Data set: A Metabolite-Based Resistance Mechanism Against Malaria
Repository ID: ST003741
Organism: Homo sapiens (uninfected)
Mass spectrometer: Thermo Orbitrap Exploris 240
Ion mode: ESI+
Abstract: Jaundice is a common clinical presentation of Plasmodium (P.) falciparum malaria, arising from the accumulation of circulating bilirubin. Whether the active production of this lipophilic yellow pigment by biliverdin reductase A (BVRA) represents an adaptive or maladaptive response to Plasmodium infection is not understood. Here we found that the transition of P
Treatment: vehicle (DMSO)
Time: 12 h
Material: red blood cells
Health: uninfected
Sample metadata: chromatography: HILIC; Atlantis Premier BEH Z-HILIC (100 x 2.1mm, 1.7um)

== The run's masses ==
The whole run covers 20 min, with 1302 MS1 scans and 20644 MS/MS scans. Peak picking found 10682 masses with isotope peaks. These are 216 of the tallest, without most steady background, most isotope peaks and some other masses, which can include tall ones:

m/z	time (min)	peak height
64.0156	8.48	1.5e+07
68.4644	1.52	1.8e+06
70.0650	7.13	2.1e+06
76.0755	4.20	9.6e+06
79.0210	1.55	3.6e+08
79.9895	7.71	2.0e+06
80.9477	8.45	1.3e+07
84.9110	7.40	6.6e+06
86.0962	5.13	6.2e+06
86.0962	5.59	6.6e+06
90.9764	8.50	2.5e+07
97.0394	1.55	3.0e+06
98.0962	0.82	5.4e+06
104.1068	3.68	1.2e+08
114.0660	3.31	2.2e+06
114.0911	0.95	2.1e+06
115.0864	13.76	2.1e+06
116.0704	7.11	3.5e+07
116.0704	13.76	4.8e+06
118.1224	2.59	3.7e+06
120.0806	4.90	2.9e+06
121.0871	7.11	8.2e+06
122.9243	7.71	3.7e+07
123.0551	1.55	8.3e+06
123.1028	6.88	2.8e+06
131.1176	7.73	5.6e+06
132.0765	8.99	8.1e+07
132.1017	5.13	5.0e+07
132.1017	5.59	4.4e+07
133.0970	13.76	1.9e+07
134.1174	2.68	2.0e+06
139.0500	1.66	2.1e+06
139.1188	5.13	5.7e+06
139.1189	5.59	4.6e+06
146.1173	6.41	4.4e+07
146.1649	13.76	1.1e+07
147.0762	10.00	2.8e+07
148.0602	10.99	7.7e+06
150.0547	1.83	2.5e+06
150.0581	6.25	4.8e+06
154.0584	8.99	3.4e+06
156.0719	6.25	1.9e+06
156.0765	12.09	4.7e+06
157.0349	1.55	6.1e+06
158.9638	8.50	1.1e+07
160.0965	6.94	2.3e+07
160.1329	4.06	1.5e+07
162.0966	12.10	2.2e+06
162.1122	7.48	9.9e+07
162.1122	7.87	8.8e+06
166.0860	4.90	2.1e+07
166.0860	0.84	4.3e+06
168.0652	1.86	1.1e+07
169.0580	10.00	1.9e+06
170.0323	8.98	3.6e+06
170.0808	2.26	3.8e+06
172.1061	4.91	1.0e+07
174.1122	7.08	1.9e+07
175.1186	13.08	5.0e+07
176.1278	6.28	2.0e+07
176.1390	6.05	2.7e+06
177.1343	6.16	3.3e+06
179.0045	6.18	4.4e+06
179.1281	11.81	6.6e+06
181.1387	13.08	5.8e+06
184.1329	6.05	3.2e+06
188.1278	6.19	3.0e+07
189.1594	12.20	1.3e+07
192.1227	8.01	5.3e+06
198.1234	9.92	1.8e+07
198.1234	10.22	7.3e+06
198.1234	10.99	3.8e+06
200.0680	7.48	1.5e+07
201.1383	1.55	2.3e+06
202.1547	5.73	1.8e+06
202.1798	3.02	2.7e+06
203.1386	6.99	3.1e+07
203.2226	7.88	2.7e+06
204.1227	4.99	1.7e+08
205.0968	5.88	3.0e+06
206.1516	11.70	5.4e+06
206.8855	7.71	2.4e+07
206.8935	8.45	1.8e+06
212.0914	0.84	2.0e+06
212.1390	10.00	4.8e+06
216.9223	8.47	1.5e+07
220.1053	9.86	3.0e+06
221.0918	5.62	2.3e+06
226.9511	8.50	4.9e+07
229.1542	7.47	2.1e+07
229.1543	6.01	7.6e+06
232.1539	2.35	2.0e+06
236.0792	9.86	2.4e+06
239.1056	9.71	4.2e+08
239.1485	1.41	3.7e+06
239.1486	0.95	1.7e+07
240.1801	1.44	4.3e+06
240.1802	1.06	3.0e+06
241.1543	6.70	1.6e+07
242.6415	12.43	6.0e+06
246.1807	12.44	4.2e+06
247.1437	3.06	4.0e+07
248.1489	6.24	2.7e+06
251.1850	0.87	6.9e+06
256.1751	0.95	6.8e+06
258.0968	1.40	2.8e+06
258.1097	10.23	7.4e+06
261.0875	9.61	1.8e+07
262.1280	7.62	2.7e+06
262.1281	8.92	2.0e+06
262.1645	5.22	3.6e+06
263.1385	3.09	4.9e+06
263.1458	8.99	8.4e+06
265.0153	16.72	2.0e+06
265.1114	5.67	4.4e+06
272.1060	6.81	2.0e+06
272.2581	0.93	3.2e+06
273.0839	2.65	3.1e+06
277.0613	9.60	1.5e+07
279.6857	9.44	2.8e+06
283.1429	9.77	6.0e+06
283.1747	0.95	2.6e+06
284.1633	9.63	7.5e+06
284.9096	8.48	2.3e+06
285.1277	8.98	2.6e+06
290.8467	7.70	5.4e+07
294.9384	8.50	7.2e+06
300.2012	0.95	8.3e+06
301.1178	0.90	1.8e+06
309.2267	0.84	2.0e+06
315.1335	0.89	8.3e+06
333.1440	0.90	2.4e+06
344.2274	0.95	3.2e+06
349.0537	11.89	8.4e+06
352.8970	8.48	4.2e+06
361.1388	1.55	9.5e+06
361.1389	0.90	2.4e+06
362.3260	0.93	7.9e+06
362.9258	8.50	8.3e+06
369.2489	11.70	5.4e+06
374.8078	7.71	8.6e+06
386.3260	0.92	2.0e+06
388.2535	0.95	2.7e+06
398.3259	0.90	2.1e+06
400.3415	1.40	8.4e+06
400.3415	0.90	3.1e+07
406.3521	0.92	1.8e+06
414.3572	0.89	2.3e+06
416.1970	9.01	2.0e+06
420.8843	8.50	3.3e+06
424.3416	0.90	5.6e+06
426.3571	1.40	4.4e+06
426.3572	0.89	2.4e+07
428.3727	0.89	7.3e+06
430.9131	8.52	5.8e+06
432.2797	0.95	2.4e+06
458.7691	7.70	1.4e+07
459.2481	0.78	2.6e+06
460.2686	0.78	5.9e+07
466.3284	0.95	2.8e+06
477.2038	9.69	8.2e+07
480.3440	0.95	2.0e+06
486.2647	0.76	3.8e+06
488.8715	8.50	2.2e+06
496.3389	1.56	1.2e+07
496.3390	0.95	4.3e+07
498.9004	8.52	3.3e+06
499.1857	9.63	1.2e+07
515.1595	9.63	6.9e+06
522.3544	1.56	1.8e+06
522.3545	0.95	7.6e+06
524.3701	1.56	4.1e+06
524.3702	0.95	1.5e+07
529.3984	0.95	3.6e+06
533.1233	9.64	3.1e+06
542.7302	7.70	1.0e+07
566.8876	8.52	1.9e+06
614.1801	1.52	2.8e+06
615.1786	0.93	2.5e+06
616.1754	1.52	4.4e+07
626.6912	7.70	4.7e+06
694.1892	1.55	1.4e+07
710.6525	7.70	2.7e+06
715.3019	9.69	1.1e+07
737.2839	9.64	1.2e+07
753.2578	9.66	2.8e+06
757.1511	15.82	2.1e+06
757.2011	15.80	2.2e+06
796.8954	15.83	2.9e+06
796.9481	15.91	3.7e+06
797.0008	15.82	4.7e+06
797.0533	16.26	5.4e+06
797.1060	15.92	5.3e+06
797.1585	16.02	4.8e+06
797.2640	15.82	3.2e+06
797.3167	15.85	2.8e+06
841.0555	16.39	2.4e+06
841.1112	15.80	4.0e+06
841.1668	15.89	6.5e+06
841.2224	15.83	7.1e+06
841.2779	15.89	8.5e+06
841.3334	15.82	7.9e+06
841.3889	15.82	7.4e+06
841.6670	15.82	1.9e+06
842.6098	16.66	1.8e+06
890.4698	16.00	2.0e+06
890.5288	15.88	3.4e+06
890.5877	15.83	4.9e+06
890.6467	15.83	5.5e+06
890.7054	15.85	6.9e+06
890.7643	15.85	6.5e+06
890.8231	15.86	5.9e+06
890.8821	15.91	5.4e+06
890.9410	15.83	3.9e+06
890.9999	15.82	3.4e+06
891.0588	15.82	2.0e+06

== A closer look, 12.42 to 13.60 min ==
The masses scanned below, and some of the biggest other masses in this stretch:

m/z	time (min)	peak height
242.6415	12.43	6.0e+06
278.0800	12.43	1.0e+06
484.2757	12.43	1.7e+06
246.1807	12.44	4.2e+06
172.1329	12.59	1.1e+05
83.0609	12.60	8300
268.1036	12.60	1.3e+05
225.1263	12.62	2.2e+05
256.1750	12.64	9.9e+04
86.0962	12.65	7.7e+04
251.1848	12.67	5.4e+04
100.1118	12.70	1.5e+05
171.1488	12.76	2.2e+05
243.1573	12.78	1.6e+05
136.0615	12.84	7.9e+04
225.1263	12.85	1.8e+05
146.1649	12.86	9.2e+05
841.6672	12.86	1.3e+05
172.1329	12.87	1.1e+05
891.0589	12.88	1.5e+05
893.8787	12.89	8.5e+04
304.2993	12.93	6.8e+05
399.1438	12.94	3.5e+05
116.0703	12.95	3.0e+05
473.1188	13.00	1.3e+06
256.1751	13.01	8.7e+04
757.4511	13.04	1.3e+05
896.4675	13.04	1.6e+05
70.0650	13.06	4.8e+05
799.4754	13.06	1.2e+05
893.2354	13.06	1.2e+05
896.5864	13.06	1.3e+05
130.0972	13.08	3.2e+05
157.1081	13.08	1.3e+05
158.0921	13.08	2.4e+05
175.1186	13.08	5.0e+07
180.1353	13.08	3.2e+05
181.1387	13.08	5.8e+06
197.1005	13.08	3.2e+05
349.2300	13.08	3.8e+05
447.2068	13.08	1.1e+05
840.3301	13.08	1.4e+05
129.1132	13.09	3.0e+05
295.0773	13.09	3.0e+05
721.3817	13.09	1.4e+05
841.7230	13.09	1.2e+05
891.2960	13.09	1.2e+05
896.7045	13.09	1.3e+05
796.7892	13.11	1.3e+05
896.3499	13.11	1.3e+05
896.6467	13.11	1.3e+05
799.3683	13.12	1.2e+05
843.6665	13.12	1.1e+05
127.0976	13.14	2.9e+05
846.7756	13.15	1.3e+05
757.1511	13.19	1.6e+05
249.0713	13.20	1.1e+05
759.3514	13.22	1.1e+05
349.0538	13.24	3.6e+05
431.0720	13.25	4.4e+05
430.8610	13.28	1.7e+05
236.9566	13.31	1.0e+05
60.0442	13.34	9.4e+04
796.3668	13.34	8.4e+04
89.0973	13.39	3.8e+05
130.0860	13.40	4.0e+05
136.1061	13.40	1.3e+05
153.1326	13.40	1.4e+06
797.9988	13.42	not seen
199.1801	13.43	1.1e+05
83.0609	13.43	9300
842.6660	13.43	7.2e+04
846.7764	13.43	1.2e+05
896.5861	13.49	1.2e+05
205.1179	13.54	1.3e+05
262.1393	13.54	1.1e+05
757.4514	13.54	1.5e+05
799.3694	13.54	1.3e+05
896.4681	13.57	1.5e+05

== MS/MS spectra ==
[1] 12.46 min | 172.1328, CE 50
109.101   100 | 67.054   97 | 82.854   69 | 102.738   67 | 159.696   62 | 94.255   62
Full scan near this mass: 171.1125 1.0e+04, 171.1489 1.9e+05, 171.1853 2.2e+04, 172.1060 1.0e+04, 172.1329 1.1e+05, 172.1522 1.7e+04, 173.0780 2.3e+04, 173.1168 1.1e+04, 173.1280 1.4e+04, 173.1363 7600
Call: The ion is C9H18NO2+. Much of the strong signal is not assigned to this ion.

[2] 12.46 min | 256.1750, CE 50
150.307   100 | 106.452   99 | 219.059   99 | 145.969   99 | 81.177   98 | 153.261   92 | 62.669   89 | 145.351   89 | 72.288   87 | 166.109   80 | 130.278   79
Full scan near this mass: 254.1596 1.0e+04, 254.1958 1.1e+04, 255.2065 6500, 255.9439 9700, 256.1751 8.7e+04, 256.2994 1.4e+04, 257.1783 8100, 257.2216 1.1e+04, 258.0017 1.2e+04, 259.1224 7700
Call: The ion is C10H26NO6+. This ion alone may not settle the call. Much of the strong signal is not assigned to this ion.

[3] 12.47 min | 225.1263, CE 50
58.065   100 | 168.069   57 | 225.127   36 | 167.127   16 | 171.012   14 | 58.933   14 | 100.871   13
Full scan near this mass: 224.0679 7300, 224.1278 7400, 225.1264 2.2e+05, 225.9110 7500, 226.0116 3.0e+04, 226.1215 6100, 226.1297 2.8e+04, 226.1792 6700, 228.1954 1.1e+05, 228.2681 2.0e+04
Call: Best ion formula, uncertain: C8H21N2O3S+. (p = 0.73).
Peak formulas, by exact mass: m/z 225.127 C8H21N2O3S+ precursor; m/z 168.069 C5H14NO3S+ (loss of C3H7N); m/z 58.065 C3H8N+

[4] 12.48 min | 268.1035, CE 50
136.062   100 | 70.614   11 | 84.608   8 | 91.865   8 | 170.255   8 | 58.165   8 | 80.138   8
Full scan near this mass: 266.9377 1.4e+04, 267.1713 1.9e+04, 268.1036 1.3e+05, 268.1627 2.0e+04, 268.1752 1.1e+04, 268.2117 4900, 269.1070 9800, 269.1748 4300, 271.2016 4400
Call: The ion is C10H14N5O4+. This scan alone may not settle the call. (p = 0.97).
Candidates for C10H13N5O4 [M+H]+, with the chance of each: 14% 2-(hydroxymethyl)-5-(2-imino-1H-purin-9-yl)oxolane-3,4-diol, N=c1nc2c(c[nH]1)ncn2C1OC(CO)C(O)C1O; 4% Adenosine, Nc1ncnc2c1ncn2C1OC(CO)C(O)C1O; 4% 2-(6-aminopurin-9-yl)oxane-3,4,5-triol, Nc1ncnc2c1ncn2C1OCC(O)C(O)C1O; 78% something else
Peak formulas, by exact mass: m/z 136.062 C5H6N5+

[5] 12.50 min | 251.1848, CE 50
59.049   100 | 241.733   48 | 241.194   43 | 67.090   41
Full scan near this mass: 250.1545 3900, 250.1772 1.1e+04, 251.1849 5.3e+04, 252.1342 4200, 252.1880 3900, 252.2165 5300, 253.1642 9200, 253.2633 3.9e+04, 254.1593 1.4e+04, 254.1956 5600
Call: Best ion formula, uncertain: C12H27O5+. Much of the strong signal is not assigned to this ion.

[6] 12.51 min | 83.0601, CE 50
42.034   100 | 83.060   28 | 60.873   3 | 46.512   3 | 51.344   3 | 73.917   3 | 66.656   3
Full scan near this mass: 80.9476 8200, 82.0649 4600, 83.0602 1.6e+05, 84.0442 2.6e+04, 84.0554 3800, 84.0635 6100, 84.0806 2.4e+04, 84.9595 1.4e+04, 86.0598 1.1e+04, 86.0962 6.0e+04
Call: The ion is C4H7N2+. This scan alone may not settle the call. (p = 0.98).
Peak formulas, by exact mass: m/z 83.060 C4H7N2+ precursor; m/z 42.034 C2H4N+ (loss of C2H3N)

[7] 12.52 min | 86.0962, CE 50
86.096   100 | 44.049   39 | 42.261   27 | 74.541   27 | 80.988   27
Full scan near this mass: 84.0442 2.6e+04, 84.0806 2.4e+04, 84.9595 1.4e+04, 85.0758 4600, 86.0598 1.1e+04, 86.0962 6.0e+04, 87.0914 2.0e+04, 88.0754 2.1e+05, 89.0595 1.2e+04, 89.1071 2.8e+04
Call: The ion is C5H12N+. Possibly formed in the source.

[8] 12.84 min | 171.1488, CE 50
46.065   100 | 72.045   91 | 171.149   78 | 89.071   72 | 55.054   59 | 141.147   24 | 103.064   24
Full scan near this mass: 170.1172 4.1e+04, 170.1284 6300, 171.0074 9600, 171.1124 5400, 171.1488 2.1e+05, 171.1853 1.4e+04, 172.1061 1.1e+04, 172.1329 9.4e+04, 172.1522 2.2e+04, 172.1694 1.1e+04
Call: C9H18N2O, seen as [M+H]+; assigned to 3-Cyclohexyl-1,1-dimethylurea, CN(C)C(=O)NC1CCCCC1. (p = 0.90). Likely class: Organic carbonic acids and derivatives.
Candidates for C9H18N2O [M+H]+, with the chance of each: 90% 3-Cyclohexyl-1,1-dimethylurea, CN(C)C(=O)NC1CCCCC1; 10% something else
Peak formulas, by exact mass: m/z 171.149 C9H19N2O+ precursor; m/z 89.071 C3H9N2O+ (loss of C6H10); m/z 72.045 C3H6NO+ (loss of C6H13N); m/z 55.054 C4H7+; m/z 46.065 C2H8N+

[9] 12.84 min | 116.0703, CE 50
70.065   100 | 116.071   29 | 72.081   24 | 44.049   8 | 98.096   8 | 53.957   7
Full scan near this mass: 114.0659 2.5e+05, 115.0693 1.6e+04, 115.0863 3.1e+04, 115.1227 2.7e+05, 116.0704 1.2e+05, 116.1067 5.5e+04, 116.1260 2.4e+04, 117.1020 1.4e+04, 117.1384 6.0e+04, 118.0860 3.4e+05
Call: The ion is C5H10NO2+. (p = 1.00). Likely class: Carboxylic acids and derivatives. Possibly formed in the source.
Peak formulas, by exact mass: m/z 116.071 C5H10NO2+ precursor; m/z 72.081 C4H10N+ (loss of CO2); m/z 70.065 C4H8N+ (loss of CH2O2); m/z 44.049 C2H6N+ (loss of C3H4O2)

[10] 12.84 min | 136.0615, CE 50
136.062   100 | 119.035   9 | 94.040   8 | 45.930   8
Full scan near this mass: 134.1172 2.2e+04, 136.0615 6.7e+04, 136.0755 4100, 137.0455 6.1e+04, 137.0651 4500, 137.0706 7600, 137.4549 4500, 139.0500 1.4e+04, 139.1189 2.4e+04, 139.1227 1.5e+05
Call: The ion is C5H6N5+. (p = 1.00).
Peak formulas, by exact mass: m/z 136.062 C5H6N5+ precursor; m/z 119.035 C5H3N4+ (loss of NH3); m/z 94.040 C4H4N3+ (loss of CH2N2)

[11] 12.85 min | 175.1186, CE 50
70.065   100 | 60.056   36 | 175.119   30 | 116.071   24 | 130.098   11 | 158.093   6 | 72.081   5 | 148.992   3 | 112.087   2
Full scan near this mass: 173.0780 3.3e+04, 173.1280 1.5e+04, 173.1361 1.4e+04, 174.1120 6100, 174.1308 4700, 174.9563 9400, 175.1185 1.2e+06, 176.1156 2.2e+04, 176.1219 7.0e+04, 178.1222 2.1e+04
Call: [M+H]+ of Arginine (C6H14N4O2); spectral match. N=C(N)NCCCC(N)C(=O)O. Compound class: Organic acids and derivatives / Carboxylic acids and derivatives.
Peak formulas, by exact mass: m/z 175.119 C6H15N4O2+ precursor; m/z 158.093 C6H12N3O2+ (loss of NH3); m/z 130.098 C5H12N3O+ (loss of CH3NO); m/z 116.071 C5H10NO2+ from *CCCC(N)C(=O)O; m/z 112.087 C5H10N3+ (loss of CH5NO2); m/z 72.081 C4H10N+; m/z 70.065 C4H8N+

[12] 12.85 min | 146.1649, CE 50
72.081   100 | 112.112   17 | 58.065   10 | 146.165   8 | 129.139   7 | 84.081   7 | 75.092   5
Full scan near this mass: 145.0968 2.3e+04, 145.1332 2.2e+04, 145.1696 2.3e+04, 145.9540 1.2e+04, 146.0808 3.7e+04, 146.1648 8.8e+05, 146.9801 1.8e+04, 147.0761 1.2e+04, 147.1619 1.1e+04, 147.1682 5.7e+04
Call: spermidine, C7H19N3, [M+H]+, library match (level 2). SMILES NCCCCNCCCN No standard was run, so an isomer is possible. Belongs to Organic nitrogen compounds > Organonitrogen compounds.
Peak formulas, by exact mass: m/z 146.165 C7H20N3+ precursor; m/z 129.139 C7H17N2+ (loss of NH3); m/z 75.092 C3H11N2+ (loss of C4H9N); m/z 72.081 C4H10N+ from *CCCCN; m/z 58.065 C3H8N+ (loss of C4H12N2)

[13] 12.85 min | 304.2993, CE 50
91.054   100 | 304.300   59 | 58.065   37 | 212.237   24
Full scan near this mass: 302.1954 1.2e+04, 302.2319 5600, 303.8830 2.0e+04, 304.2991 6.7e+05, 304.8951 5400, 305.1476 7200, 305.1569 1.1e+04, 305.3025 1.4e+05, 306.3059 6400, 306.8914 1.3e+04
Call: [M]+ of C21H38N: Benzododecinium, CCCCCCCCCCCC[N+](C)(C)Cc1ccccc1, or an isomer much like it. (p = 0.97). Likely class: Benzene and substituted derivatives.
Peak formulas, by exact mass: m/z 304.300 C21H38N+ precursor; m/z 212.237 C14H30N+ (loss of C7H8); m/z 91.054 C7H7+; m/z 58.065 C3H8N+

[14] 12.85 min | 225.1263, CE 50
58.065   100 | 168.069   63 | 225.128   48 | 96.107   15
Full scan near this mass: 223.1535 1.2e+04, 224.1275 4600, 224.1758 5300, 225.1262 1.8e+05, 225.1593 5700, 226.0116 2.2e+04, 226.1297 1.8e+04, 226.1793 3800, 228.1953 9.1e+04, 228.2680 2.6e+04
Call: The ion is C8H21N2O3S+. (p = 0.93).
Peak formulas, by exact mass: m/z 225.128 C8H21N2O3S+ precursor; m/z 168.069 C5H14NO3S+ (loss of C3H7N); m/z 58.065 C3H8N+

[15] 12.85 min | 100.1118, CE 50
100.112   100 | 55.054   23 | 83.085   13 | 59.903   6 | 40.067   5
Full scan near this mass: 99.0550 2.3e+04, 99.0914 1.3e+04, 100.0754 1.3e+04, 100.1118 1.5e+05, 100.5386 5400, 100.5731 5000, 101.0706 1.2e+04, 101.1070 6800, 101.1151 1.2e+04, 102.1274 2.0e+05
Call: The ion is C6H14N+. (p = 1.00). Likely class: Organonitrogen compounds.
Peak formulas, by exact mass: m/z 100.112 C6H14N+ precursor; m/z 83.085 C6H11+ (loss of NH3); m/z 55.054 C4H7+ (loss of C2H7N)

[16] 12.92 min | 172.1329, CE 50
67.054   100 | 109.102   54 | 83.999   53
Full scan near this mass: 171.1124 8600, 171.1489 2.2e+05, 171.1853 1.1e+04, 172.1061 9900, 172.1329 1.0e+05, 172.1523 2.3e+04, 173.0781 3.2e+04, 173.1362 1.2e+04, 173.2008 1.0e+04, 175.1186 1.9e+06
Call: The ion is C9H18NO2+. (p = 0.99).
Peak formulas, by exact mass: m/z 109.102 C8H13+ (loss of CH5NO2); m/z 67.054 C5H7+

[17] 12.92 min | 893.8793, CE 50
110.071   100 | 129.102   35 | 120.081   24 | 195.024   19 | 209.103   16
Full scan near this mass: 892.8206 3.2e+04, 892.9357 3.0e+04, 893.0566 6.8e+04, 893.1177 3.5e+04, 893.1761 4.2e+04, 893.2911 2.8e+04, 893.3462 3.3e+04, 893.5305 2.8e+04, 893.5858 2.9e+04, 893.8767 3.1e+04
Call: Small ions: 129.102 C6H13N2O+, 120.081 C8H10N+, 110.071 C5H8N3+. Often a marker: 120.081 (phenylalanine immonium), 110.071 (histidine immonium); isomers are possible. The spectrum may be mixed.

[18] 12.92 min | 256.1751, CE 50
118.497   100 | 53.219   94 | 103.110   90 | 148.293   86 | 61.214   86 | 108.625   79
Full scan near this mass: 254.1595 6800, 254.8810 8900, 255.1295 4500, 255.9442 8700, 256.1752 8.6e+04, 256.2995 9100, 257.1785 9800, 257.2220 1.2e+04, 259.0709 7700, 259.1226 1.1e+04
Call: The ion is C10H26NO6+. This ion alone may not settle the call. Much of the strong signal is not assigned to this ion.

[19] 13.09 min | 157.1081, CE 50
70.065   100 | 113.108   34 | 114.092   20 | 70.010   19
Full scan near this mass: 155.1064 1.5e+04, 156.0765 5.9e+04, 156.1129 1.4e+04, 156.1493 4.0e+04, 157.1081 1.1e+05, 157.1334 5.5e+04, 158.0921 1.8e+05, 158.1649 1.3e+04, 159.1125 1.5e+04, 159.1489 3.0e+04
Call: Ion C6H13N4O+, likely [M+H]+ of C6H12N4O; structure open. (p = 0.90).
Peak formulas, by exact mass: m/z 70.065 C4H8N+ (loss of C2H5N3O)

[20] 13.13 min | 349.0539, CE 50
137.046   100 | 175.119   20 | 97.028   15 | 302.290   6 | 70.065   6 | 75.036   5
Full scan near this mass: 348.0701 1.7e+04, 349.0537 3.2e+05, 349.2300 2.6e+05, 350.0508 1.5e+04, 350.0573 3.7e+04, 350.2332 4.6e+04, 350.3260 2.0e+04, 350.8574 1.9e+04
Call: [M+H]+ of C10H13N4O8P; best candidate, uncertain: Inosine-5'-monophosphate, O=c1nc[nH]c2c1ncn2C1OC(COP(=O)(O)O)C(O)C1O. (p = 0.68).
Candidates for C10H13N4O8P [M+H]+, with the chance of each: 68% Inosine-5'-monophosphate, O=c1nc[nH]c2c1ncn2C1OC(COP(=O)(O)O)C(O)C1O; 32% something else
Peak formulas, by exact mass: m/z 137.046 C5H5N4O+; m/z 97.028 C5H5O2+; m/z 70.065 C4H8N+

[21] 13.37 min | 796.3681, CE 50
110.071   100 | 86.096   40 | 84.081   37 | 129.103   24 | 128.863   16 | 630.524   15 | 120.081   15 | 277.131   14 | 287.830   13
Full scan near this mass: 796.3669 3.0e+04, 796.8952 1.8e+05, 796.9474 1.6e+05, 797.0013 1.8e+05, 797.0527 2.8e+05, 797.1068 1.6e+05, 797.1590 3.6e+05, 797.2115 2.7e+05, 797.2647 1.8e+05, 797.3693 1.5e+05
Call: Small ions: 110.071 C5H8N3+, 86.096 C5H12N+, 84.081 C5H10N+. Often a marker: 110.071 (histidine immonium), 86.096 (leucine or isoleucine immonium), 84.081 (lysine or pipecolate immonium); isomers are possible. The spectrum may be mixed.

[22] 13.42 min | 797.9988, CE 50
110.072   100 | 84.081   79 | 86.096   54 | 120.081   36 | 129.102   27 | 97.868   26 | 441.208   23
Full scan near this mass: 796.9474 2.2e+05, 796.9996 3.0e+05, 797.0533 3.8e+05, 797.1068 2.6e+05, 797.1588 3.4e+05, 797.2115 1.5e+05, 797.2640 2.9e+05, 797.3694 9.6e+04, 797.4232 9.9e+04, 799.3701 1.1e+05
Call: Small ions: 129.102 C6H13N2O+, 120.081 C8H10N+, 110.072 C5H8N3+, 86.096 C5H12N+, 84.081 C5H10N+. Often a marker: 120.081 (phenylalanine immonium), 110.072 (histidine immonium), 86.096 (leucine or isoleucine immonium); isomers are possible.

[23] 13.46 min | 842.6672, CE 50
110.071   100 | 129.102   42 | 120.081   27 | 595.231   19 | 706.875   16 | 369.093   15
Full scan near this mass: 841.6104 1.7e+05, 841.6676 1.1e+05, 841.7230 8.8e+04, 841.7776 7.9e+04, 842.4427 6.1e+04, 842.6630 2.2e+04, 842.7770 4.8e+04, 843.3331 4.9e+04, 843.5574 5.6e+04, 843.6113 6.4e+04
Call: Small ions: 129.102 C6H13N2O+, 120.081 C8H10N+, 110.071 C5H8N3+. Often a marker: 120.081 (phenylalanine immonium), 110.071 (histidine immonium); isomers are possible. The spectrum may be mixed.

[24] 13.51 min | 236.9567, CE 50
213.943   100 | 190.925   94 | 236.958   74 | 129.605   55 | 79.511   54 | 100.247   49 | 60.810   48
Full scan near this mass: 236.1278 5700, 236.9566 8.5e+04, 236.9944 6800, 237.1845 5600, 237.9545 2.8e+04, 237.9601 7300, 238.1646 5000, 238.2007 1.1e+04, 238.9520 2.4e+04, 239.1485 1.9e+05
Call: Reads as inorganic or metal-containing ion. This scan alone may not settle the call. (p = 0.78)

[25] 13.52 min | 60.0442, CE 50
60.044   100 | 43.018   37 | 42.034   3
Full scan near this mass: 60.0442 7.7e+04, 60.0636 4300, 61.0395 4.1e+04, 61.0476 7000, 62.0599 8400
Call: The ion is C2H6NO+. (p = 1.00).
Peak formulas, by exact mass: m/z 60.044 C2H6NO+ precursor; m/z 43.018 C2H3O+ (loss of NH3); m/z 42.034 C2H4N+ (loss of H2O)

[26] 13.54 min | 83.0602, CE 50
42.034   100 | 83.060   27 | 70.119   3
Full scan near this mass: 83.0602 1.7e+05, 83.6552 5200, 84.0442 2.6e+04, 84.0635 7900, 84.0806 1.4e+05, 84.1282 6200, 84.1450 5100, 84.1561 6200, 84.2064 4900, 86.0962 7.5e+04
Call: The ion is C4H7N2+. This scan alone may not settle the call. (p = 0.98).
Peak formulas, by exact mass: m/z 83.060 C4H7N2+ precursor; m/z 42.034 C2H4N+ (loss of C2H3N)

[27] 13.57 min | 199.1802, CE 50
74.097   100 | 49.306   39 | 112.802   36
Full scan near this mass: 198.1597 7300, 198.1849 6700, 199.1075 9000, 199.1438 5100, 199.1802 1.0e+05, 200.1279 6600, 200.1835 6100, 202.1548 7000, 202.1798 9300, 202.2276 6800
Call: Ion C11H23N2O+, likely [M+H]+ of C11H22N2O; structure open. This scan alone may not settle the call. (p = 0.84).
Candidates for C11H22N2O [M+H]+, with the chance of each: 30% 3-cyclohexyl-1,1-diethylurea, CCN(CC)C(=O)NC1CCCCC1; 70% something else
Peak formulas, by exact mass: m/z 74.097 C4H12N+

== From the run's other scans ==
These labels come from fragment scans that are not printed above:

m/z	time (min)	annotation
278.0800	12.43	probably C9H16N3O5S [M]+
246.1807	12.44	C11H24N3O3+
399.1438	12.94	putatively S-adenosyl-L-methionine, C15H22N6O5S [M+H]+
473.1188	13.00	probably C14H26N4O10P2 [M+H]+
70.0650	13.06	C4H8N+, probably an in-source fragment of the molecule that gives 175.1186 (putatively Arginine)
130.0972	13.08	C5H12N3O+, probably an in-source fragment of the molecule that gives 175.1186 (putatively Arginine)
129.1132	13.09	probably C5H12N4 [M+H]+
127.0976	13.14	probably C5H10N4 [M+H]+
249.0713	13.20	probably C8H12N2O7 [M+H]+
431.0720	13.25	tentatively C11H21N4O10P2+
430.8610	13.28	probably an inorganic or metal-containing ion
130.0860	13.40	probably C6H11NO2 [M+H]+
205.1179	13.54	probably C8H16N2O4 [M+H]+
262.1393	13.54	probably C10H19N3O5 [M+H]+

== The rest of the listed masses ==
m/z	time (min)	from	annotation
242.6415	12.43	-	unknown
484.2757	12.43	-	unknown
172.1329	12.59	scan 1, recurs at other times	probably C9H18NO2+ (the spectrum may be mixed) (perhaps background, or a peak's tail)
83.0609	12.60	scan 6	probably C4H7N2+
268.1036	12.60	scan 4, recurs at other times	probably C10H14N5O4+ (perhaps background, or a peak's tail)
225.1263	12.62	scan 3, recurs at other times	tentatively C8H21N2O3S+ (perhaps background, or a peak's tail)
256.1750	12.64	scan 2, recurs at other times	probably C10H26NO6+ (the spectrum may be mixed) (perhaps background, or a peak's tail)
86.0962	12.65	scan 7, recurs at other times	probably C5H12N+ (perhaps background, or a peak's tail)
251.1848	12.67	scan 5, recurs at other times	tentatively C12H27O5+ (the spectrum may be mixed) (perhaps background, or a peak's tail)
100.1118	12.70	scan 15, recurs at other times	C6H14N+ (perhaps background, or a peak's tail)
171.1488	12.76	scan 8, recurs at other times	3-Cyclohexyl-1,1-dimethylurea, C9H18N2O [M+H]+ (perhaps background, or a peak's tail)
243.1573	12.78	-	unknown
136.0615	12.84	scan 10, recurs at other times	C5H6N5+ (perhaps background, or a peak's tail)
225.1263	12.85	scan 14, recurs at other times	C8H21N2O3S+ (perhaps background, or a peak's tail)
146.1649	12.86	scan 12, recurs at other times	putatively spermidine, C7H19N3 [M+H]+ (perhaps background, or a peak's tail)
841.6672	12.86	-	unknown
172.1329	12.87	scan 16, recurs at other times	C9H18NO2+ (perhaps background, or a peak's tail)
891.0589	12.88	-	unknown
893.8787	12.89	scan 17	unknown
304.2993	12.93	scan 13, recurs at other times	Benzododecinium or an isomer, C21H38N [M]+, usually a lab contaminant (perhaps background, or a peak's tail)
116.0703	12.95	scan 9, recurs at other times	C5H10NO2+ (perhaps background, or a peak's tail)
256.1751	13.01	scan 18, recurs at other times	probably C10H26NO6+ (the spectrum may be mixed) (perhaps background, or a peak's tail)
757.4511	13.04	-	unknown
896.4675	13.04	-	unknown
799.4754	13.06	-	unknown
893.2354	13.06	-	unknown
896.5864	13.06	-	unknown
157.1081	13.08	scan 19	probably C6H12N4O [M+H]+
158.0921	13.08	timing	probably [M+H-NH3]+ of the molecule that gives 175.1186 (putatively Arginine)
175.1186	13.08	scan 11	putatively Arginine, C6H14N4O2 [M+H]+
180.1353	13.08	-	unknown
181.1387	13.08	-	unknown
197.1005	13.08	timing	probably [M+Na]+ of the molecule that gives 175.1186 (putatively Arginine)
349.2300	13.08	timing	probably [2M+H]+ of the molecule that gives 175.1186 (putatively Arginine)
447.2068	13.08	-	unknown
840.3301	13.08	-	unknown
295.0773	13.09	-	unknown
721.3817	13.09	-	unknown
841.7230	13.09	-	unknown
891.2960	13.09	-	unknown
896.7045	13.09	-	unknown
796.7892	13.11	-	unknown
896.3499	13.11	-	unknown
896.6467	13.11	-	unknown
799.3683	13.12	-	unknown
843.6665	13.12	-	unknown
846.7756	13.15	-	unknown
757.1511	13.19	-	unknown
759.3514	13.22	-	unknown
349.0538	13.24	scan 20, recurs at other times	tentatively Inosine-5'-monophosphate, C10H13N4O8P [M+H]+ (perhaps background, or a peak's tail)
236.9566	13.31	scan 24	probably an inorganic or metal-containing ion
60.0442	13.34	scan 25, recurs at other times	C2H6NO+ (perhaps background, or a peak's tail)
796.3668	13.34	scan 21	unknown
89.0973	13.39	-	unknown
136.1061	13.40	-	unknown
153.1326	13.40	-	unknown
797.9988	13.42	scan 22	unknown
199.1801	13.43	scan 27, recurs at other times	probably C11H22N2O [M+H]+ (perhaps background, or a peak's tail)
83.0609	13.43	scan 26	probably C4H7N2+
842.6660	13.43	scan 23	unknown
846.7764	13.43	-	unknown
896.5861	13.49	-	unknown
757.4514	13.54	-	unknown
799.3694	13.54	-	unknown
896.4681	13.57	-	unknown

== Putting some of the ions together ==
- At 13.08 min, 6 masses probably come from one molecule, putatively Arginine (C6H14N4O2): 175.1186 [M+H]+, 197.1005 [M+Na]+, 349.2300 [2M+H]+, 158.0921 [M+H-NH3]+, 70.0650 fragment and 130.0972 fragment.